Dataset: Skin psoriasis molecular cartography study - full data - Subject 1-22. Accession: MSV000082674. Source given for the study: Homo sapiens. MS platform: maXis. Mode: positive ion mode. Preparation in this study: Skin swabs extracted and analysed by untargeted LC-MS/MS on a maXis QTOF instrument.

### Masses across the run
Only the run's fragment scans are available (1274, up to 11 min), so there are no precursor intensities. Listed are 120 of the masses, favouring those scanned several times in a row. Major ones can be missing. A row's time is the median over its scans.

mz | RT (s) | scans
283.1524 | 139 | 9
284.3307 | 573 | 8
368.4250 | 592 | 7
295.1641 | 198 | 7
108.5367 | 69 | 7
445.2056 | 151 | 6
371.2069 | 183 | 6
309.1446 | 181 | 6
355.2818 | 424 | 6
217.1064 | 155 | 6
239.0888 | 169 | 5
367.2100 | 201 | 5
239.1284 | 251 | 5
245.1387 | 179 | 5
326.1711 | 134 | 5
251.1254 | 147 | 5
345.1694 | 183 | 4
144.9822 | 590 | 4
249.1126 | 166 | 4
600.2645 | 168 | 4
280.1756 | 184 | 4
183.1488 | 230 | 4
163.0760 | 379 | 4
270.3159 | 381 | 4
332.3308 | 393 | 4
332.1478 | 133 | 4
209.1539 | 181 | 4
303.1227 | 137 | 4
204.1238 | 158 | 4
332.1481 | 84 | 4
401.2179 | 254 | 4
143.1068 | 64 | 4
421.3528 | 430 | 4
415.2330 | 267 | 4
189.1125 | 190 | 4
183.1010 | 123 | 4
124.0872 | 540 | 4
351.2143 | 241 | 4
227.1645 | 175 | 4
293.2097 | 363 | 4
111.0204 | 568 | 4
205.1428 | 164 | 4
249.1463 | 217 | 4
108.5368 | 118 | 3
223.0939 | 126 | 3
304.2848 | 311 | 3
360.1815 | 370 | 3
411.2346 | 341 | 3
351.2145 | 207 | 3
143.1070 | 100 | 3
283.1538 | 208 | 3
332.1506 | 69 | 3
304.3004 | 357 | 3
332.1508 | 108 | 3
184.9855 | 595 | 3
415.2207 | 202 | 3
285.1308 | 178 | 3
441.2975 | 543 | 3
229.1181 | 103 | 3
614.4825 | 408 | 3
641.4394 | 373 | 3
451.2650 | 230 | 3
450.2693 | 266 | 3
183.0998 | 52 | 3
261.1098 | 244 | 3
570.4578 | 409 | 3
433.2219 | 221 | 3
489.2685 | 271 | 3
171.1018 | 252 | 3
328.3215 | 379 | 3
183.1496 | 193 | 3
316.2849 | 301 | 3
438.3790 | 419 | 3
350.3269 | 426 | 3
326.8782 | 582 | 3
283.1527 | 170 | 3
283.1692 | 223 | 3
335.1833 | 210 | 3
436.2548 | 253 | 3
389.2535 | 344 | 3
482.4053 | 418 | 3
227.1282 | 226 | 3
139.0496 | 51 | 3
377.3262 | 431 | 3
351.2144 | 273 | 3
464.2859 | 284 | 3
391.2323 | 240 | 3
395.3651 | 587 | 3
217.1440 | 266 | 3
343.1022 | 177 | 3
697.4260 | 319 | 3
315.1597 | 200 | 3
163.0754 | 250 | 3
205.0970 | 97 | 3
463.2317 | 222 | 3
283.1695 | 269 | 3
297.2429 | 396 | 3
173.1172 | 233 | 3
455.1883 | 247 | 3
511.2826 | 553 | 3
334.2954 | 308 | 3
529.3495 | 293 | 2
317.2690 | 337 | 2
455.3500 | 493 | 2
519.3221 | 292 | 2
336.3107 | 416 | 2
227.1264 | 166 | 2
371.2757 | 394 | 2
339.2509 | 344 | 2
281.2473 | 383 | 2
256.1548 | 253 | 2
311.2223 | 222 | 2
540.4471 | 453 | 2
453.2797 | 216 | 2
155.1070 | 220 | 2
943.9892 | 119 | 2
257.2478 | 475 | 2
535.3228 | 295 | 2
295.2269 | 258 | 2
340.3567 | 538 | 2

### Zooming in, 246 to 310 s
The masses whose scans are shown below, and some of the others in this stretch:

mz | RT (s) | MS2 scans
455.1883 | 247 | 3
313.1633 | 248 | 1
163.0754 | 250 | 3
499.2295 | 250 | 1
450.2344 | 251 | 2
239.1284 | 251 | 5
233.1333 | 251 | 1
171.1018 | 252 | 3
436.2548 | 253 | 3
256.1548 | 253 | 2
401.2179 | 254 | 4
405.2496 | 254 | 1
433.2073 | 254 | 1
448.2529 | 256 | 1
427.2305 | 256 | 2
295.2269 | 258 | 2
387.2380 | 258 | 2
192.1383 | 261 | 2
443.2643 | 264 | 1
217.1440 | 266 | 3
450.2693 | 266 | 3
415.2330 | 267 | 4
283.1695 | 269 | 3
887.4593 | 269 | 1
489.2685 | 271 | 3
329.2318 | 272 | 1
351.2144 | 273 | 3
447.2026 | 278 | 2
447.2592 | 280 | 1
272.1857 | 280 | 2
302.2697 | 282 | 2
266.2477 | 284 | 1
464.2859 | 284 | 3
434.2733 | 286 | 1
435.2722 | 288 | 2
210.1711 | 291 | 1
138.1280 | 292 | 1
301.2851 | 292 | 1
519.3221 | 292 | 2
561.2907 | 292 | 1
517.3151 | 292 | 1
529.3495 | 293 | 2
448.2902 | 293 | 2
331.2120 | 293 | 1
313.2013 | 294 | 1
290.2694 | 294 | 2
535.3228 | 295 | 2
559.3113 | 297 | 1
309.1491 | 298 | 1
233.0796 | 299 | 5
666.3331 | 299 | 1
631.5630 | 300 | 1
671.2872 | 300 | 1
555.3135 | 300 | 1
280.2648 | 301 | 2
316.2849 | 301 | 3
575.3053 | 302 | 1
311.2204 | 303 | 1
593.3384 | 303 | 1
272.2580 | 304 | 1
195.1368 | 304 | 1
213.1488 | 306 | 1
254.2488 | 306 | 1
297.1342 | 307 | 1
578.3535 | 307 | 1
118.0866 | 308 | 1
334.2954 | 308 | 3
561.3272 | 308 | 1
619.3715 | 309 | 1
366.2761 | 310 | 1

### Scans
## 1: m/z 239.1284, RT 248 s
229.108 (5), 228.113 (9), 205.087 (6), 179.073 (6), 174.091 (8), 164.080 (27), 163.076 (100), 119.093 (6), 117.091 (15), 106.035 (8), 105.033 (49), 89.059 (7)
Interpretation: Ion C13H19O4+, likely [M+H]+ of C13H18O4; structure open.
Annotated peaks: 205.087 C12H13O3+; 163.076 C10H11O2+ loss of C3H8O2; 117.091 C6H13O2+; 105.033 C7H5O+; 89.059 C4H9O2+

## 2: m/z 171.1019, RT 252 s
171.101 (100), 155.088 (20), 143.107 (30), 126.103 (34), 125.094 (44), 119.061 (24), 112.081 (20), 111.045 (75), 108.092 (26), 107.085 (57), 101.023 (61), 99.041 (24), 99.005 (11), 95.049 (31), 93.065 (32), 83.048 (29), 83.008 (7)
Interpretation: Composition C9H15O3+; not identified further.
Annotated peaks: 171.101 C9H15O3+ (precursor); 143.107 C8H15O2+ loss of CO; 111.045 C6H7O2+ loss of C3H8O; 107.085 C8H11+ loss of CH2O2 + H2O; 101.023 C4H5O3+ loss of C5H10; 95.049 C6H7O+ loss of C3H8O2; 83.048 C5H7O+ loss of C4H8O2
Chance of each structure for C9H14O3 [M+H]+: 9% 5-methyl-3-(2-oxobutyl)-dihydrofuran-2-one, CCC(=O)CC1CC(C)OC1=O; 7% 3-(1-Hydroxy-2-methylproyl)-4-methyl-2(5H)-furanone, CC1=C(C(O)C(C)C)C(=O)OC1; 4% 2,3-dihydroxy-4-propan-2-ylcyclohex-2-en-1-one, CC(C)C1CCC(=O)C(O)=C1O; 80% none of these

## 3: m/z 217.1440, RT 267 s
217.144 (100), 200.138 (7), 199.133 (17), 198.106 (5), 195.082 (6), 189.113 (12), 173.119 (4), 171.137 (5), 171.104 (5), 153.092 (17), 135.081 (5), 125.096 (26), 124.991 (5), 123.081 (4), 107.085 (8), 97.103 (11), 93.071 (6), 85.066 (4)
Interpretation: Composition C11H21O4+; not identified further.
Annotated peaks: 217.144 C11H21O4+ (precursor); 199.133 C11H19O3+ loss of H2O; 189.113 C9H17O4+ loss of C2H4; 171.137 C10H19O2+ loss of CH2O2; 153.092 C9H13O2+; 135.081 C9H11O+; 125.096 C8H13O+ loss of C3H8O3; 123.081 C8H11O+; 107.085 C8H11+; 93.071 C7H9+; 85.066 C5H9O+

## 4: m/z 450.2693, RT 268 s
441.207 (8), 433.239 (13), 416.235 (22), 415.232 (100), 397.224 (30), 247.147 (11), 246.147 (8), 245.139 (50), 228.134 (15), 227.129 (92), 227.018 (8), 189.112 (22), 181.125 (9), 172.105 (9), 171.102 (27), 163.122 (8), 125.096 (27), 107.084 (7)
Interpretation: Tentative composition C21H40NO9+.
Annotated peaks: 415.232 C21H35O8+ loss of H2O + NH3; 397.224 C21H33O7+ loss of 2 H2O + NH3; 247.147 C19H19+; 246.147 C15H20NO2+; 245.139 C12H21O5+; 227.129 C12H19O4+; 227.018 C9H7O7+; 189.112 C9H17O4+; 171.102 C9H15O3+; 125.096 C8H13O+

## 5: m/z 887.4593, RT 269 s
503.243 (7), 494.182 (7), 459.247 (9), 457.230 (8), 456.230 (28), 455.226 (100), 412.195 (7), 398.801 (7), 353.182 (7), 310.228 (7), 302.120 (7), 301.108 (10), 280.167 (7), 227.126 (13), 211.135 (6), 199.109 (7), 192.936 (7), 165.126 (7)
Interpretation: Tentative composition C42H72NaO18+.
Annotated peaks: 503.243 C22H40NaO11+; 353.182 C15H29O9+; 301.108 C17H17O5+; 199.109 C12H16NaO+; 165.126 C11H17O+

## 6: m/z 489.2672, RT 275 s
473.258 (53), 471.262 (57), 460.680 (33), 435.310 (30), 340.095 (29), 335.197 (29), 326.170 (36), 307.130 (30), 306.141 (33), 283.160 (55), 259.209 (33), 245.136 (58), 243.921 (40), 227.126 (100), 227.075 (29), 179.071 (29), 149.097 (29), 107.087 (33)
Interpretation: Tentative composition C24H41O10+. This scan alone may not settle the call. Much of the strong signal is not assigned to this ion.

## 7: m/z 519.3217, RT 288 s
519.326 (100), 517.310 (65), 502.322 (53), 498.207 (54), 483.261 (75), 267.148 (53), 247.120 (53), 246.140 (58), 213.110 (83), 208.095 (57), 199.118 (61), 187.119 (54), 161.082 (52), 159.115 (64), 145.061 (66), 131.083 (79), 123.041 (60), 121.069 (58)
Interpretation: Tentative composition C30H45O7+. What was isolated is the M+2 isotope of that ion.

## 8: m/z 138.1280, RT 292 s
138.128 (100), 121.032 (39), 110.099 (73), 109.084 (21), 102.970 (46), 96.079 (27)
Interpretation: Tentative composition C9H16N+. Much of the strong signal is not assigned to this ion.

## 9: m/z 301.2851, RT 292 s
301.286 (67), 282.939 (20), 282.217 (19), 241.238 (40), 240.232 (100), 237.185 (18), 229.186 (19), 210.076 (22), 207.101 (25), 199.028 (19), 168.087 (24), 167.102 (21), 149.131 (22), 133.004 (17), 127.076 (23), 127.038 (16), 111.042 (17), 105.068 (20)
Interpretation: Tentative composition C17H37N2O2+.

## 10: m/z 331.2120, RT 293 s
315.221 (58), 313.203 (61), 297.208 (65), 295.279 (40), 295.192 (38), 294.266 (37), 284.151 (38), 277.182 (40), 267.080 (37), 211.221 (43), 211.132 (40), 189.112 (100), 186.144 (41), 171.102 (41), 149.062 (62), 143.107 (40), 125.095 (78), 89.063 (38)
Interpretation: Tentative composition C17H31O6+. This scan alone may not settle the call. Much of the strong signal is not assigned to this ion.

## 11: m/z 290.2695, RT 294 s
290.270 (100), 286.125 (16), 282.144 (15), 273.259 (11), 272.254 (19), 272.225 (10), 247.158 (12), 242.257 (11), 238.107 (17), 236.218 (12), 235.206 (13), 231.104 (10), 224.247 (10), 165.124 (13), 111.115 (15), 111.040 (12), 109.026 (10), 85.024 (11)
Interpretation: Tentative composition C16H36NO3+. This scan alone may not settle the call. Much of the strong signal is not assigned to this ion.

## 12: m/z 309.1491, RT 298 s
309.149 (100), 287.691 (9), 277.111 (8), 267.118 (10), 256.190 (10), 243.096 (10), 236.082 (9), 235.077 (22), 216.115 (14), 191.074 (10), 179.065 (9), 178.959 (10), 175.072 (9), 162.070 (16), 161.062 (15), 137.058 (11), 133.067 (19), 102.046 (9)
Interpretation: Tentative composition C20H21O3+.

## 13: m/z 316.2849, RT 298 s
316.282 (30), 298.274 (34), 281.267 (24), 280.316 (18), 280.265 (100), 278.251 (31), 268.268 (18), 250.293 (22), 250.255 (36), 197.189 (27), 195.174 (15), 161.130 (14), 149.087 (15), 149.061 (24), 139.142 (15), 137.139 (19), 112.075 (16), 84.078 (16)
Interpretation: Composition C18H38NO3+; not identified further.

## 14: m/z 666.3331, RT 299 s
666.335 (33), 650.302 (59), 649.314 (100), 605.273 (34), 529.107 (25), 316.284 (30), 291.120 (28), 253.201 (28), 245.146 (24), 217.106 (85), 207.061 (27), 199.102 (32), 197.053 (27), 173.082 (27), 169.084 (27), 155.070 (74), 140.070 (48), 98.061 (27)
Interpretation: Composition C30H52NO15+; not identified further. This scan alone may not settle the call.

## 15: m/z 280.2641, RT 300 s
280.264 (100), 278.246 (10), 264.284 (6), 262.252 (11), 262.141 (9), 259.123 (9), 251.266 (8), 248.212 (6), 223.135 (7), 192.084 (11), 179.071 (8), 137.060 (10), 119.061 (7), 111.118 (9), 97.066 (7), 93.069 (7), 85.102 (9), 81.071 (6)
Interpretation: Tentative composition C18H34NO+.

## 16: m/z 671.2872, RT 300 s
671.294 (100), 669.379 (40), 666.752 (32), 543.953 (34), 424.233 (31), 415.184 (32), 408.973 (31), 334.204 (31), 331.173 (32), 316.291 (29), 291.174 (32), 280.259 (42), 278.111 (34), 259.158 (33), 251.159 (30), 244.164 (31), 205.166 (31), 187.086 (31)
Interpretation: Tentative composition C30H48NaO15+. Another ion of the same compound would help confirm this.

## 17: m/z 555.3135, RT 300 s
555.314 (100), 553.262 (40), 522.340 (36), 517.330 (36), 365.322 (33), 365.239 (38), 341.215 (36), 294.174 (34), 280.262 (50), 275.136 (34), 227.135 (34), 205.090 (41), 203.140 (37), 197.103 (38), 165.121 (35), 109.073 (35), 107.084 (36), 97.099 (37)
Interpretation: Tentative composition C27H48NaO10+. Another ion of the same compound would help confirm this. Much of the strong signal is not assigned to this ion.

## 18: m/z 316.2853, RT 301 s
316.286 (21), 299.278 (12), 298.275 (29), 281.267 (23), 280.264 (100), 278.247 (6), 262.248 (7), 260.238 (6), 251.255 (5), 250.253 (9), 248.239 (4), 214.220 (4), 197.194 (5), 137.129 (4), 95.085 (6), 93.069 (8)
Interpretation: Ion C18H38NO3+, likely [M+H]+ of C18H37NO3; structure open.
Annotated peaks: 316.286 C18H38NO3+ (precursor); 298.275 C18H36NO2+ loss of H2O; 280.264 C18H34NO+ loss of 2 H2O; 250.253 C17H32N+; 248.239 C17H30N+; 95.085 C7H11+; 93.069 C7H9+

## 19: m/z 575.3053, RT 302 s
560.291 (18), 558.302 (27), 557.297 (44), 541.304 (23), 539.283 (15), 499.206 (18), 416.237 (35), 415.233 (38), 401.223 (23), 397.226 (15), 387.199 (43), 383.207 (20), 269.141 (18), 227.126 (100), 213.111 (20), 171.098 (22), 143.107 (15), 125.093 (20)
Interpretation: Composition C28H47O12+; not identified further. This scan alone may not settle the call.

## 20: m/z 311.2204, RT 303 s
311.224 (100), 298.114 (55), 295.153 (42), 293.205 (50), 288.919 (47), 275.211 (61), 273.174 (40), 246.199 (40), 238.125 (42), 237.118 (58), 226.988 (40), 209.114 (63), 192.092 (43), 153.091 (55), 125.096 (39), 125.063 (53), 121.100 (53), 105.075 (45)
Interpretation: Tentative composition C18H31O4+. This scan alone may not settle the call. Much of the strong signal is not assigned to this ion.

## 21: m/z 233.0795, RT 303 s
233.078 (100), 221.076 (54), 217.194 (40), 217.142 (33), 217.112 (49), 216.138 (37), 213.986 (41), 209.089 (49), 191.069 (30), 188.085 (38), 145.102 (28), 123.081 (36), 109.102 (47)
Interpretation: Tentative composition C11H14NaO4+. This scan alone may not settle the call. Much of the strong signal is not assigned to this ion.

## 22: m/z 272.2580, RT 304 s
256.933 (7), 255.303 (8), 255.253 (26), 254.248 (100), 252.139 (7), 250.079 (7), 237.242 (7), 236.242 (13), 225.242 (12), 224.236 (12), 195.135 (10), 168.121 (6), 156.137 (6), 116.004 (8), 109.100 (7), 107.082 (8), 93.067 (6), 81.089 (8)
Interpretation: Ion C16H34NO2+, likely [M+H]+ of C16H33NO2; structure open.
Annotated peaks: 254.248 C16H32NO+ loss of H2O; 224.236 C15H30N+ loss of CH4O2; 156.137 C9H18NO+; 109.100 C8H13+

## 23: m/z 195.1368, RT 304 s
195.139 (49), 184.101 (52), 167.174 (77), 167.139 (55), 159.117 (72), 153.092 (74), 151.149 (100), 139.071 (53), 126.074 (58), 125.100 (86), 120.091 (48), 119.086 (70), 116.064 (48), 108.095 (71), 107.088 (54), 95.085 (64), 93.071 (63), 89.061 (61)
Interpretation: Tentative composition C12H19O2+.

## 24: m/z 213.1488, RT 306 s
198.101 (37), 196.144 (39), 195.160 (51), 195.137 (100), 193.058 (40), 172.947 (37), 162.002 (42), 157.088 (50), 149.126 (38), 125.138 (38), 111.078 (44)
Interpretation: Tentative composition C12H21O3+. Much of the strong signal is not assigned to this ion.

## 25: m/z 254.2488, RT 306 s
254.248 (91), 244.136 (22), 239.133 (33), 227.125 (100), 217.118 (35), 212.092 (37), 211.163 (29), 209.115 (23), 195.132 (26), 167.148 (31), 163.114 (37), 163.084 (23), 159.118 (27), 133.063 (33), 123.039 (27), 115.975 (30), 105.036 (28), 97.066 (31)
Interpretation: Tentative composition C16H32NO+. This scan alone may not settle the call. Much of the strong signal is not assigned to this ion.

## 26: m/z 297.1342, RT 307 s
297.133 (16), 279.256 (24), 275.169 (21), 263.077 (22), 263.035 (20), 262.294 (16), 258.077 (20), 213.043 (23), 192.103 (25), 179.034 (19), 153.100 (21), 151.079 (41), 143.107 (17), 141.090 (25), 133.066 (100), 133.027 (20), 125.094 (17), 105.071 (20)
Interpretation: Small ions: 105.071 C8H9+. No confident formula. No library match.

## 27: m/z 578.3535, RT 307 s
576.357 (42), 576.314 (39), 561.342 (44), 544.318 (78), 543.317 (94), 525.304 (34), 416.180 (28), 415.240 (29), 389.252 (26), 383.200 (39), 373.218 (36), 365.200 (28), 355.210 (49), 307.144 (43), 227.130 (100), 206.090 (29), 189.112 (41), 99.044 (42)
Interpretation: Tentative composition C28H52NO11+. This scan alone may not settle the call.

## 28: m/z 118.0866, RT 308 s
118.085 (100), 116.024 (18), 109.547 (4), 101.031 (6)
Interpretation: Tentative composition C5H12NO2+. This scan alone may not settle the call.

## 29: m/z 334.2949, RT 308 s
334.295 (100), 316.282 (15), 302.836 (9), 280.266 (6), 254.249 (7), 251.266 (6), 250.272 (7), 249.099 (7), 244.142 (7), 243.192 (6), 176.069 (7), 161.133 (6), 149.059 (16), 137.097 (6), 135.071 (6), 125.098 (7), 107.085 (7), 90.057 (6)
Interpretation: Tentative composition C18H40NO4+.

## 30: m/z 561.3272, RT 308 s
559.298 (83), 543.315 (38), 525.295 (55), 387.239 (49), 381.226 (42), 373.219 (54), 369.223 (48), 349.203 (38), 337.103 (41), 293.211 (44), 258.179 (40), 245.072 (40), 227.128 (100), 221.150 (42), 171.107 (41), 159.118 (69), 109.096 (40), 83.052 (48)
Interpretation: Composition C28H49O11+; not identified further. This scan alone may not settle the call.

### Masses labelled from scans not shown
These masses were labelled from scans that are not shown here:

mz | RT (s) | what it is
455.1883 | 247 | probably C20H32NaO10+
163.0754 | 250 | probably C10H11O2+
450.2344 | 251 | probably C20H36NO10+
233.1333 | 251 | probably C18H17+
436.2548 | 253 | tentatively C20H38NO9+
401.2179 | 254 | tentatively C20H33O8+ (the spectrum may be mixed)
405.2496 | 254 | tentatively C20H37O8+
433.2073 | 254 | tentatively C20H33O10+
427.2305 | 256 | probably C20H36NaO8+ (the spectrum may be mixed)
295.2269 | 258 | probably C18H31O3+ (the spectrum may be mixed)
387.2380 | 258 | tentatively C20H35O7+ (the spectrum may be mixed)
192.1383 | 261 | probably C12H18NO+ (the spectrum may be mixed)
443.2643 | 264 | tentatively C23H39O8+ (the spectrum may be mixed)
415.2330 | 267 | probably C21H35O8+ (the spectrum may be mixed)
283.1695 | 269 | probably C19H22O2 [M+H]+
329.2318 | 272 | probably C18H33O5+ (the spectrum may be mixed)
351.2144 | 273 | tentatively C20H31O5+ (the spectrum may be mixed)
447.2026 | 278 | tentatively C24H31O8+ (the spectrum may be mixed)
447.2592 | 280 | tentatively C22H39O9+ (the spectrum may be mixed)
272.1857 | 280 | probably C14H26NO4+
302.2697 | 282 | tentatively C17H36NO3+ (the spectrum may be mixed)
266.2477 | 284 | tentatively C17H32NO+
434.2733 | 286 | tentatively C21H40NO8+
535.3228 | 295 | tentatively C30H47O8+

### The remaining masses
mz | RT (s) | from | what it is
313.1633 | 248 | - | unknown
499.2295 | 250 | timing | probably [2M+Na]+ of the molecule that gives 239.1284 (C13H18O4)
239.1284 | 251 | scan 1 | probably C13H18O4 [M+H]+
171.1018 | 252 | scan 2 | C9H15O3+
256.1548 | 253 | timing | probably [M+NH4]+ of the molecule that gives 239.1284 (C13H18O4)
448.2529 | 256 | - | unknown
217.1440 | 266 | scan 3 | C11H21O4+
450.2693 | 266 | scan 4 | tentatively C21H40NO9+
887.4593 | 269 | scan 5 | tentatively C42H72NaO18+
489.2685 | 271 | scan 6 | tentatively C24H41O10+ (the spectrum may be mixed)
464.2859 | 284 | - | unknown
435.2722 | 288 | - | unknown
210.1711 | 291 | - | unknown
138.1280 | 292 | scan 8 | tentatively C9H16N+ (the spectrum may be mixed)
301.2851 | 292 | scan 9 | tentatively C17H37N2O2+
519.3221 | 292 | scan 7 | perhaps an isotope peak of C30H45O7+
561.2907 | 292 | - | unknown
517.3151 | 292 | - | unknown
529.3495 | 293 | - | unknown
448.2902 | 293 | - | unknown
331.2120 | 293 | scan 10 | tentatively C17H31O6+ (the spectrum may be mixed)
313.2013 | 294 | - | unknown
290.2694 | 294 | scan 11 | tentatively C16H36NO3+ (the spectrum may be mixed)
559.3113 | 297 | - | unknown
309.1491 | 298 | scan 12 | tentatively C20H21O3+
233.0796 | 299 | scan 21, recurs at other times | tentatively C11H14NaO4+ (the spectrum may be mixed) (perhaps background, or a peak's tail)
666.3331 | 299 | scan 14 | probably C30H52NO15+
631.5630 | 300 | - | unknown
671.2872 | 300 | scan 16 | tentatively C30H48NaO15+
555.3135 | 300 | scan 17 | tentatively C27H48NaO10+ (the spectrum may be mixed)
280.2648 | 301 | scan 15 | tentatively C18H34NO+
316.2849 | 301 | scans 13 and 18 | probably C18H37NO3 [M+H]+
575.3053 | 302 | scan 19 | probably C28H47O12+
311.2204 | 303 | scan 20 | tentatively C18H31O4+ (the spectrum may be mixed)
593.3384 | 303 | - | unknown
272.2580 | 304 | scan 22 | probably C16H33NO2 [M+H]+
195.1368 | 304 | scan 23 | tentatively C12H19O2+
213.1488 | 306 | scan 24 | tentatively C12H21O3+ (the spectrum may be mixed)
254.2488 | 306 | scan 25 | tentatively C16H32NO+ (the spectrum may be mixed)
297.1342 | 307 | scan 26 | unknown
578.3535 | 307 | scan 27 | tentatively C28H52NO11+
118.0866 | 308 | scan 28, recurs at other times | tentatively C5H12NO2+ (perhaps background, or a peak's tail)
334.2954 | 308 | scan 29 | tentatively C18H40NO4+
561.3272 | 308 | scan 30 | probably C28H49O11+
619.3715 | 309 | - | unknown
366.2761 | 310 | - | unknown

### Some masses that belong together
- At 251 s, 3 masses probably come from one molecule, C13H18O4: 239.1284 [M+H]+, 256.1548 [M+NH4]+ and 499.2295 [2M+Na]+.